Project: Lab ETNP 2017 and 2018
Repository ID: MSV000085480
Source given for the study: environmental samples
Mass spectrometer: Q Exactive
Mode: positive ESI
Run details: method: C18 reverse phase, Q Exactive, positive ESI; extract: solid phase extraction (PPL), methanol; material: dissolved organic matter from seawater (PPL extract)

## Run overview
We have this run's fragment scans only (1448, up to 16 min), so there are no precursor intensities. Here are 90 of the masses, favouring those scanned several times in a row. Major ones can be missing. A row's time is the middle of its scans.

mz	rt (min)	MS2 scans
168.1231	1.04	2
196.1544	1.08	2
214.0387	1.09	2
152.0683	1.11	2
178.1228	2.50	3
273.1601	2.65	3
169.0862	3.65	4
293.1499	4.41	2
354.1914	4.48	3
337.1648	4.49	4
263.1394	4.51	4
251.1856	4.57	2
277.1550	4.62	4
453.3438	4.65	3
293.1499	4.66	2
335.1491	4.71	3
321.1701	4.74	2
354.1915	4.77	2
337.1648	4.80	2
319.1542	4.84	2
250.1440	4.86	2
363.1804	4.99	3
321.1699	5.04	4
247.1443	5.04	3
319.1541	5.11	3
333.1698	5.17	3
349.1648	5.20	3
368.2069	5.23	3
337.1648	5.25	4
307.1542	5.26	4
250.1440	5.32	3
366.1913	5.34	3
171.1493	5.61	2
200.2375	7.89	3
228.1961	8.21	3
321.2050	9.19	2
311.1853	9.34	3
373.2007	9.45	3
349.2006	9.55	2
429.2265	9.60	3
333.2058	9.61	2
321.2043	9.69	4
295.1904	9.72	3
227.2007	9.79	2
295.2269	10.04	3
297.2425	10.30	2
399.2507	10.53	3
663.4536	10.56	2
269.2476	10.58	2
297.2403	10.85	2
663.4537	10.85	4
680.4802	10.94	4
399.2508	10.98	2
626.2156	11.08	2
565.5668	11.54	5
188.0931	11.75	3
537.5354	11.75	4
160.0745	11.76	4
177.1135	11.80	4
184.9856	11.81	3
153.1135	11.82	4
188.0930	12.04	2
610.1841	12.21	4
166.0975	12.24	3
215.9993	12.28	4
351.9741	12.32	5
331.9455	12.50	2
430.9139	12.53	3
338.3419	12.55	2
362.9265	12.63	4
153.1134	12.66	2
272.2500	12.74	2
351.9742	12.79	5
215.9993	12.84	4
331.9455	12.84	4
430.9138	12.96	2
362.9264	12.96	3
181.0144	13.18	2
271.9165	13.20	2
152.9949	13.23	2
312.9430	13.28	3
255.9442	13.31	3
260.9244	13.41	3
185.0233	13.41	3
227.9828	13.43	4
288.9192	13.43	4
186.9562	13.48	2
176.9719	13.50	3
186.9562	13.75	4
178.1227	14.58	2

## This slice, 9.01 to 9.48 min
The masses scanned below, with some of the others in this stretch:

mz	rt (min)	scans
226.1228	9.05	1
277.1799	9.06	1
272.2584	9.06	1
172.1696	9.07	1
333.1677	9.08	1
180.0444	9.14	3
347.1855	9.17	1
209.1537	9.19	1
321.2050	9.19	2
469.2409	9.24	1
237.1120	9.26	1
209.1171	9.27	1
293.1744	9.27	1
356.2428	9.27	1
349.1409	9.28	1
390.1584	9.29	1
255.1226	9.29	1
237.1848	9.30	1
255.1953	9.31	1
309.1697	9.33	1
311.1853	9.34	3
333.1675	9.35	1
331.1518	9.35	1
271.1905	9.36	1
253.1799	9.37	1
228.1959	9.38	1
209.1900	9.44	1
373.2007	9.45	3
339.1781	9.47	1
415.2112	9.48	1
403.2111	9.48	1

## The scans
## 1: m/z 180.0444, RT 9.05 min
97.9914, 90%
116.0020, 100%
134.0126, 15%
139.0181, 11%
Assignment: Probably not a sample metabolite as such: calcium adduct ion, CaC6H10N3O+. Estimated probability 0.90.

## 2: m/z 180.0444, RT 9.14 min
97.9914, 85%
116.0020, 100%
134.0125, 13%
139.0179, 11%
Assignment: Probably not a sample metabolite as such: calcium adduct ion, CaC6H10N3O+. Estimated probability 0.90.

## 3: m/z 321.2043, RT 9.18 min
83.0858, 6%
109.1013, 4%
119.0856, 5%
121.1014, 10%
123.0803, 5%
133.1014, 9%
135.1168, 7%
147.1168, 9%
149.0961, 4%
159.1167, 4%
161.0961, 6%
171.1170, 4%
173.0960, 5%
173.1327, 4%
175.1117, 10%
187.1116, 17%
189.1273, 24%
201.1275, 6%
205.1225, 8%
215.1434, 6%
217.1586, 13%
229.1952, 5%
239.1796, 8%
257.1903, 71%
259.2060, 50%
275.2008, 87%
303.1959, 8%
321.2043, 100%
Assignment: Low-mass fragments fit 147.1168 C11H15+, 135.1168 C10H15+, 133.1014 C10H13+, 123.0803 C8H11O+, 121.1014 C9H13+, 119.0856 C9H11+, 83.0858 C6H11+. No confident formula. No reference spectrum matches.

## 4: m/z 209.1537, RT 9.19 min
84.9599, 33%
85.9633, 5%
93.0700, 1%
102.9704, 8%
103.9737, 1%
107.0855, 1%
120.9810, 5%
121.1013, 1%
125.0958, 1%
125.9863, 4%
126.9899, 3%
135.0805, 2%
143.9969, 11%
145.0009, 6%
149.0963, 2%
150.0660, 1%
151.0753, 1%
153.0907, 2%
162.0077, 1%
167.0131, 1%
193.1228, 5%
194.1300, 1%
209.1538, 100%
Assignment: Ion formula C13H21O2+; adduct and structure open. A better scan would help confirm this.

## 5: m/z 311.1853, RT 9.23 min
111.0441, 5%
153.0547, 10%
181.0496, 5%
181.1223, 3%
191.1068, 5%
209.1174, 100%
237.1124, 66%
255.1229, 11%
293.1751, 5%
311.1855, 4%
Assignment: Best ion formula, uncertain: C17H27O5+. Estimated probability 0.83.
Annotated peaks: 111.0441 C6H7O2+ | 153.0547 C8H9O3+ (C9H18O2 lost) | 181.0496 C9H9O4+ (C8H18O lost) | 191.1068 C12H15O2+ (C5H12O3 lost) | 209.1174 C12H17O3+ (C5H10O2 lost) | 237.1124 C13H17O4+ (C4H10O lost) | 255.1229 C13H19O5+ (C4H8 lost) | 293.1751 C17H25O4+ (H2O lost) | 311.1855 C17H27O5+ (precursor)

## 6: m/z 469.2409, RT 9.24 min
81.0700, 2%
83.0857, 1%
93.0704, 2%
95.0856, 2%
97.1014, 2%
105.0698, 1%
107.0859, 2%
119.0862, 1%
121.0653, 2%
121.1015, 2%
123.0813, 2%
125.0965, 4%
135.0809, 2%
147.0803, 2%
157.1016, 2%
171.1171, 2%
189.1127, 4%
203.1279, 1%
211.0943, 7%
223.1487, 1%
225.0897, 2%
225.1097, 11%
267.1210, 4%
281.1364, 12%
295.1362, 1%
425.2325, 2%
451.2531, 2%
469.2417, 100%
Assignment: Best ion formula, uncertain: C22H38NaO9+.
Annotated peaks: 81.0700 C6H9+ | 83.0857 C6H11+ | 93.0704 C7H9+ | 95.0856 C7H11+ | 97.1014 C7H13+ | 105.0698 C8H9+ | 107.0859 C8H11+ | 119.0862 C9H11+ | 121.0653 C8H9O+ | 121.1015 C9H13+ | 123.0813 C8H11O+ | 125.0965 C8H13O+ | 135.0809 C9H11O+ | 147.0803 C10H11O+ | 157.1016 C12H13+ | 171.1171 C13H15+ | 189.1127 C9H17O4+ | 203.1279 C10H19O4+ | 211.0943 C9H16NaO4+ | 223.1487 C17H19+ | 225.1097 C10H18NaO4+ | 267.1210 C12H20NaO5+ | 281.1364 C13H22NaO5+ (C9H16O4 lost) | 469.2417 C22H38NaO9+ (precursor)

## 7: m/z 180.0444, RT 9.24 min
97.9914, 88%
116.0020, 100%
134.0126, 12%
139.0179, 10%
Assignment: Probably not a sample metabolite as such: calcium adduct ion, CaC6H10N3O+. Estimated probability 0.90.

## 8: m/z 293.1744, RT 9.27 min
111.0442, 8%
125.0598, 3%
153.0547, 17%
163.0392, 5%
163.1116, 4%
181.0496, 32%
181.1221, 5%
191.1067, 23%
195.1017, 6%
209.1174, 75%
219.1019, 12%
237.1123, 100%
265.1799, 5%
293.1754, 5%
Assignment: Likely formula C17H24O4 ([M+H]+, ion C17H25O4+). Estimated probability 0.84.
Annotated peaks: 111.0442 C6H7O2+ (C11H18O2 lost) | 153.0547 C8H9O3+ (C9H16O lost) | 163.0392 C9H7O3+ (C8H18O lost) | 181.0496 C9H9O4+ (C8H16 lost) | 181.1221 C11H17O2+ (C6H8O2 lost) | 191.1067 C12H15O2+ (C5H10O2 lost) | 195.1017 C11H15O3+ (C6H10O lost) | 209.1174 C12H17O3+ (C5H8O lost) | 219.1019 C13H15O3+ (C4H10O lost) | 237.1123 C13H17O4+ (C4H8 lost) | 265.1799 C16H25O3+ (CO lost) | 293.1754 C17H25O4+ (precursor)

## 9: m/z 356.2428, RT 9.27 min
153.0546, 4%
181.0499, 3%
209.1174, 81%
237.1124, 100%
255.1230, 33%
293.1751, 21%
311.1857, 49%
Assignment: Likely formula C19H30O5 ([M+NH4]+, ion C19H34NO5+). Estimated probability 0.87.
Annotated peaks: 209.1174 C12H17O3+ (C7H17NO2 lost) | 255.1230 C13H19O5+ (C6H15N lost) | 293.1751 C17H25O4+ | 311.1857 C17H27O5+ (C2H7N lost)

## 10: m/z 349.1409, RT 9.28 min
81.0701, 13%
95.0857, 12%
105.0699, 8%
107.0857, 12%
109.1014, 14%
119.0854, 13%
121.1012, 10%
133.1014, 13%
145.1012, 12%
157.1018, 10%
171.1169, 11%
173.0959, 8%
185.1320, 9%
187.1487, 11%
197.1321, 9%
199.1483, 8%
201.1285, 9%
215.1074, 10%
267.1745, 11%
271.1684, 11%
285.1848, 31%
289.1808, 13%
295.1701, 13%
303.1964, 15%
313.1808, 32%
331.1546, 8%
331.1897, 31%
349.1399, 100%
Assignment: Low-mass fragments fit 171.1169 C13H15+, 157.1018 C12H13+, 145.1012 C11H13+, 133.1014 C10H13+, 121.1012 C9H13+, 119.0854 C9H11+, 109.1014 C8H13+, 107.0857 C8H11+, 105.0699 C8H9+, 95.0857 C7H11+, 81.0701 C6H9+. No confident formula. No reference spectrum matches.

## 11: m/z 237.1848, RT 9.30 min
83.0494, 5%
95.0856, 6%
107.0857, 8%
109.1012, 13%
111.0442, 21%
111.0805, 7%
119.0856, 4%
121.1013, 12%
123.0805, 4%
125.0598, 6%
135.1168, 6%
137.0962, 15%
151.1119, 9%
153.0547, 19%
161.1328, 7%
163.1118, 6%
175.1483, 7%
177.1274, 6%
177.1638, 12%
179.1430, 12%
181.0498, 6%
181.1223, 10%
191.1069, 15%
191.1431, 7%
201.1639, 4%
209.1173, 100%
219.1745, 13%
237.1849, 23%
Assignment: Likely formula C15H24O2 ([M+H]+, ion C15H25O2+). Some main peaks are unassigned, so the spectrum may be mixed.

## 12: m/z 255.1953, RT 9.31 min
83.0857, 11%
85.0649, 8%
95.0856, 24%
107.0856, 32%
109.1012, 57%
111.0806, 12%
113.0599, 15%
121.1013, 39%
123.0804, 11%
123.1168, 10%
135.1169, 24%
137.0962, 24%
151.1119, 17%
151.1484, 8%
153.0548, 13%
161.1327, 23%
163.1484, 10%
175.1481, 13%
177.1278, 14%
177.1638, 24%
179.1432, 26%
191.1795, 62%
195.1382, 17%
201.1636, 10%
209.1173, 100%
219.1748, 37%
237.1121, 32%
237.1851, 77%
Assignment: Ion formula C15H27O3+; adduct and structure open. Estimated probability 1.00.
Annotated peaks: 83.0857 C6H11+ (C9H16O3 lost) | 85.0649 C5H9O+ (C10H18O2 lost) | 95.0856 C7H11+ (C8H16O3 lost) | 107.0856 C8H11+ (C7H16O3 lost) | 109.1012 C8H13+ (C7H14O3 lost) | 111.0806 C7H11O+ (C8H16O2 lost) | 113.0599 C6H9O2+ (C9H18O lost) | 121.1013 C9H13+ (C6H14O3 lost) | 123.0804 C8H11O+ (C7H16O2 lost) | 123.1168 C9H15+ (C6H12O3 lost) | 135.1169 C10H15+ (C5H12O3 lost) | 137.0962 C9H13O+ (C6H14O2 lost) | 151.1119 C10H15O+ (C5H12O2 lost) | 151.1484 C11H19+ (C4H8O3 lost) | 161.1327 C12H17+ | 163.1484 C12H19+ (C3H8O3 lost) | 175.1481 C13H19+ | 177.1278 C12H17O+ | 177.1638 C13H21+ (C2H6O3 lost) | 179.1432 C12H19O+ (C3H8O2 lost) | 191.1795 C14H23+ (CH2O2 + H2O lost) | 195.1382 C12H19O2+ (C3H8O lost) | 201.1636 C15H21+ (3 H2O lost) | 219.1748 C15H23O+ (2 H2O lost) | 237.1851 C15H25O2+ (H2O lost)

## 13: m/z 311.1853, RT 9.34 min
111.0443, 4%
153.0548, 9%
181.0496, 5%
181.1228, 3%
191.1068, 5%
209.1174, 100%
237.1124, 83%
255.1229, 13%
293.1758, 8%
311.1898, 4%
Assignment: Likely formula C17H26O5 ([M+H]+, ion C17H27O5+). Estimated probability 0.83.
Annotated peaks: 153.0548 C8H9O3+ (C9H18O2 lost) | 181.0496 C9H9O4+ (C8H18O lost) | 191.1068 C12H15O2+ (C5H12O3 lost) | 209.1174 C12H17O3+ (C5H10O2 lost) | 237.1124 C13H17O4+ (C4H10O lost) | 255.1229 C13H19O5+ (C4H8 lost) | 293.1758 C17H25O4+ (H2O lost)

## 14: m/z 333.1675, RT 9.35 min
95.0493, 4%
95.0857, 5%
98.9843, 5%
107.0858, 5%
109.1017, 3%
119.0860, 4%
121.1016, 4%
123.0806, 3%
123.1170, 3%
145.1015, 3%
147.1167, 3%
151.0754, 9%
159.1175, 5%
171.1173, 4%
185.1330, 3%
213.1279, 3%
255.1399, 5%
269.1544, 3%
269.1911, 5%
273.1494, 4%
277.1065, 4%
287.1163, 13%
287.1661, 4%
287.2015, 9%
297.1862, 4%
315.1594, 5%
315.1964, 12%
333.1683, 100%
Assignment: Elutes with scan 13, and together they fit one molecule, C17H26O5, as [M+H]+ there and [M+Na]+ here. The ion is then C17H26NaO5+.
Annotated peaks: 95.0493 C6H7O+ | 95.0857 C7H11+ | 107.0858 C8H11+ | 109.1017 C8H13+ | 119.0860 C9H11+ | 121.1016 C9H13+ | 123.0806 C8H11O+ | 123.1170 C9H15+ | 145.1015 C11H13+ (C6H13NaO5 lost) | 147.1167 C11H15+ (C6H11NaO5 lost) | 151.0754 C9H11O2+ (C8H15NaO3 lost) | 159.1175 C12H15+ (C5H11NaO5 lost) | 171.1173 C13H15+ | 185.1330 C14H17+ | 213.1279 C15H17O+ | 273.1494 C17H21O3+ | 333.1683 C17H26NaO5+ (precursor)

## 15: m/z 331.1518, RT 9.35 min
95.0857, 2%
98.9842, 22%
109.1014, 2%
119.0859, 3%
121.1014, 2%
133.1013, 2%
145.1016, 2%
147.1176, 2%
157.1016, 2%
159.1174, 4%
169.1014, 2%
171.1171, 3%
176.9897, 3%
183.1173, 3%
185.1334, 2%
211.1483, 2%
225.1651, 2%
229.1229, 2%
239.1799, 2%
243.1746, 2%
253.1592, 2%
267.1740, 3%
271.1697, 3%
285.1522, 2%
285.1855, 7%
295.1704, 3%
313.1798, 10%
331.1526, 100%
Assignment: Best ion formula, uncertain: C17H24NaO5+. The call may need more than this one scan. Estimated probability 0.66.
Annotated peaks: 95.0857 C7H11+ | 109.1014 C8H13+ | 119.0859 C9H11+ | 121.1014 C9H13+ | 133.1013 C10H13+ (C7H11NaO5 lost) | 145.1016 C11H13+ (C6H11NaO5 lost) | 147.1176 C11H15+ (C6H9NaO5 lost) | 157.1016 C12H13+ (C5H11NaO5 lost) | 159.1174 C12H15+ (C5H9NaO5 lost) | 169.1014 C13H13+ | 171.1171 C13H15+ (C4H9NaO5 lost) | 183.1173 C14H15+ | 185.1334 C14H17+ (C3H7NaO5 lost) | 211.1483 C16H19+ | 229.1229 C15H17O2+ | 331.1526 C17H24NaO5+ (precursor)

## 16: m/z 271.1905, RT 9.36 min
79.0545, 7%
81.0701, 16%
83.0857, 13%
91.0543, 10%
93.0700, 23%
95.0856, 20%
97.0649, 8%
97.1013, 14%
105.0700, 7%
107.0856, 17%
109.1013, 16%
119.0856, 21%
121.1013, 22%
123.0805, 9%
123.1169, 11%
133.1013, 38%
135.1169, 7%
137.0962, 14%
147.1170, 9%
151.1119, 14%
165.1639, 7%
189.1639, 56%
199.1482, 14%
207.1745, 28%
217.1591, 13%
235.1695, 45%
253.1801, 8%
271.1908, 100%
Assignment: Likely formula C15H26O4 ([M+H]+, ion C15H27O4+). Estimated probability 0.86.
Annotated peaks: 79.0545 C6H7+ (C9H20O4 lost) | 81.0701 C6H9+ (C9H18O4 lost) | 83.0857 C6H11+ (C9H16O4 lost) | 91.0543 C7H7+ | 93.0700 C7H9+ (C8H18O4 lost) | 95.0856 C7H11+ (C8H16O4 lost) | 97.0649 C6H9O+ (C9H18O3 lost) | 97.1013 C7H13+ (C8H14O4 lost) | 105.0700 C8H9+ | 107.0856 C8H11+ (C7H16O4 lost) | 109.1013 C8H13+ (C7H14O4 lost) | 119.0856 C9H11+ | 121.1013 C9H13+ (C6H14O4 lost) | 123.0805 C8H11O+ (C7H16O3 lost) | 123.1169 C9H15+ (C6H12O4 lost) | 133.1013 C10H13+ | 135.1169 C10H15+ (C5H12O4 lost) | 137.0962 C9H13O+ (C6H14O3 lost) | 147.1170 C11H15+ | 151.1119 C10H15O+ (C5H12O3 lost) | 165.1639 C12H21+ (C3H6O4 lost) | 189.1639 C14H21+ | 199.1482 C15H19+ | 207.1745 C14H23O+ (CH2O2 + H2O lost) | 217.1591 C15H21O+ (3 H2O lost) | 235.1695 C15H23O2+ (2 H2O lost) | 253.1801 C15H25O3+ (H2O lost) | 271.1908 C15H27O4+ (precursor)

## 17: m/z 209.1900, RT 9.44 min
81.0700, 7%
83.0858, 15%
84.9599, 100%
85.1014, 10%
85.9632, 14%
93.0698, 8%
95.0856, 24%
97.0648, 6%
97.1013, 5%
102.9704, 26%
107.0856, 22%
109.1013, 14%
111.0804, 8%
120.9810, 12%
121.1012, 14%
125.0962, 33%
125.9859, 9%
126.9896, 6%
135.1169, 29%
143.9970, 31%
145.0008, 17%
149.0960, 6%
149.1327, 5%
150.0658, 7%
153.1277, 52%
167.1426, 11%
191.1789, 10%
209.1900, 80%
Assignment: Ion formula C14H25O+; adduct and structure open. Estimated probability 0.97.
Annotated peaks: 81.0700 C6H9+ (C8H16O lost) | 83.0858 C6H11+ (C8H14O lost) | 85.1014 C6H13+ (C8H12O lost) | 93.0698 C7H9+ (C7H16O lost) | 95.0856 C7H11+ (C7H14O lost) | 97.0648 C6H9O+ (C8H16 lost) | 97.1013 C7H13+ (C7H12O lost) | 107.0856 C8H11+ (C6H14O lost) | 109.1013 C8H13+ (C6H12O lost) | 111.0804 C7H11O+ (C7H14 lost) | 121.1012 C9H13+ (C5H12O lost) | 125.0962 C8H13O+ (C6H12 lost) | 135.1169 C10H15+ (C4H10O lost) | 149.1327 C11H17+ (C3H8O lost) | 153.1277 C10H17O+ (C4H8 lost) | 167.1426 C11H19O+ (C3H6 lost) | 191.1789 C14H23+ (H2O lost) | 209.1900 C14H25O+ (precursor)

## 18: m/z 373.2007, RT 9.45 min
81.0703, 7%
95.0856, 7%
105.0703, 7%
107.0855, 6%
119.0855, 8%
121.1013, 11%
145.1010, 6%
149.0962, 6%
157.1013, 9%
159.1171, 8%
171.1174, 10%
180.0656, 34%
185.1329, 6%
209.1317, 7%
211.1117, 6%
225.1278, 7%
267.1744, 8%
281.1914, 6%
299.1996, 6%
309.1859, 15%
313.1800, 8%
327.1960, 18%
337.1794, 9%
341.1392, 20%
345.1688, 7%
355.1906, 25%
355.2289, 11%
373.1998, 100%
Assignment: Best ion formula, uncertain: C22H29O5+. Estimated probability 0.65.
Annotated peaks: 81.0703 C6H9+ | 95.0856 C7H11+ | 105.0703 C8H9+ | 107.0855 C8H11+ | 119.0855 C9H11+ | 121.1013 C9H13+ | 145.1010 C11H13+ | 149.0962 C10H13O+ | 157.1013 C12H13+ | 159.1171 C12H15+ | 171.1174 C13H15+ | 185.1329 C14H17+ (C8H12O5 lost) | 209.1317 C16H17+ (C6H12O5 lost) | 211.1117 C15H15O+ (C7H14O4 lost) | 225.1278 C16H17O+ (C6H12O4 lost) | 267.1744 C19H23O+ (C3H6O4 lost) | 281.1914 C20H25O+ (C2H4O4 lost) | 309.1859 C21H25O2+ (CH2O2 + H2O lost) | 313.1800 C20H25O3+ (C2H4O2 lost) | 327.1960 C21H27O3+ (CH2O2 lost) | 337.1794 C22H25O3+ (2 H2O lost) | 345.1688 C20H25O5+ (C2H4 lost) | 355.1906 C22H27O4+ (H2O lost) | 373.1998 C22H29O5+ (precursor)

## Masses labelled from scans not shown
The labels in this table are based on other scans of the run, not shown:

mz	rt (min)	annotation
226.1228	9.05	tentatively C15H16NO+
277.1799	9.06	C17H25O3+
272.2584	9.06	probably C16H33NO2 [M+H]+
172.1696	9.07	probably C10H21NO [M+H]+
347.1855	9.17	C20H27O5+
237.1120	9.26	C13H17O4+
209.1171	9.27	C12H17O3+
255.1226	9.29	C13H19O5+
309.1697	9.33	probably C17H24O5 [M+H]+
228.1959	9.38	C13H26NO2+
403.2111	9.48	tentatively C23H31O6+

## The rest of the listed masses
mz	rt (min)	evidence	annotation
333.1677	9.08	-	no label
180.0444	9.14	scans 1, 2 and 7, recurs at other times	probably a calcium adduct ion (perhaps background, or a peak's tail)
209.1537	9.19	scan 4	probably C13H21O2+
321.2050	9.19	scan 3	no label
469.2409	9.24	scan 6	tentatively C22H38NaO9+
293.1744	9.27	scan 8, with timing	probably [M+H-H2O]+ of the molecule that gives 311.1853 (C17H26O5)
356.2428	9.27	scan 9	probably C19H30O5 [M+NH4]+
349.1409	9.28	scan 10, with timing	probably [M+K]+ of the molecule that gives 311.1853 (C17H26O5)
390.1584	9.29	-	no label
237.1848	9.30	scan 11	probably C15H24O2 [M+H]+ (the spectrum may be mixed)
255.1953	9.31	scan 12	C15H27O3+
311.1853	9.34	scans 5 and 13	probably C17H26O5 [M+H]+
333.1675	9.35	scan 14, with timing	probably [M+Na]+ of the molecule that gives 311.1853 (C17H26O5)
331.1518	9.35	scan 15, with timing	probably [M+Na]+ of the molecule that gives 309.1697 (C17H24O5)
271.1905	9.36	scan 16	probably C15H26O4 [M+H]+
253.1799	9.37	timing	probably [M+H-H2O]+ of the molecule that gives 271.1905 (C15H26O4)
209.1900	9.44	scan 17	C14H25O+
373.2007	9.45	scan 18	tentatively C22H29O5+
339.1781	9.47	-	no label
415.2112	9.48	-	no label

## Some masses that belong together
- At 9.33 min, 2 masses probably come from one molecule, C17H24O5: 309.1697 [M+H]+ and 331.1518 [M+Na]+.
- At 9.34 min, 4 masses probably come from one molecule, C17H26O5: 311.1853 [M+H]+, 333.1675 [M+Na]+, 349.1409 [M+K]+ and 293.1744 [M+H-H2O]+.
- At 9.36 min, 2 masses probably come from one molecule, C15H26O4: 271.1905 [M+H]+ and 253.1799 [M+H-H2O]+.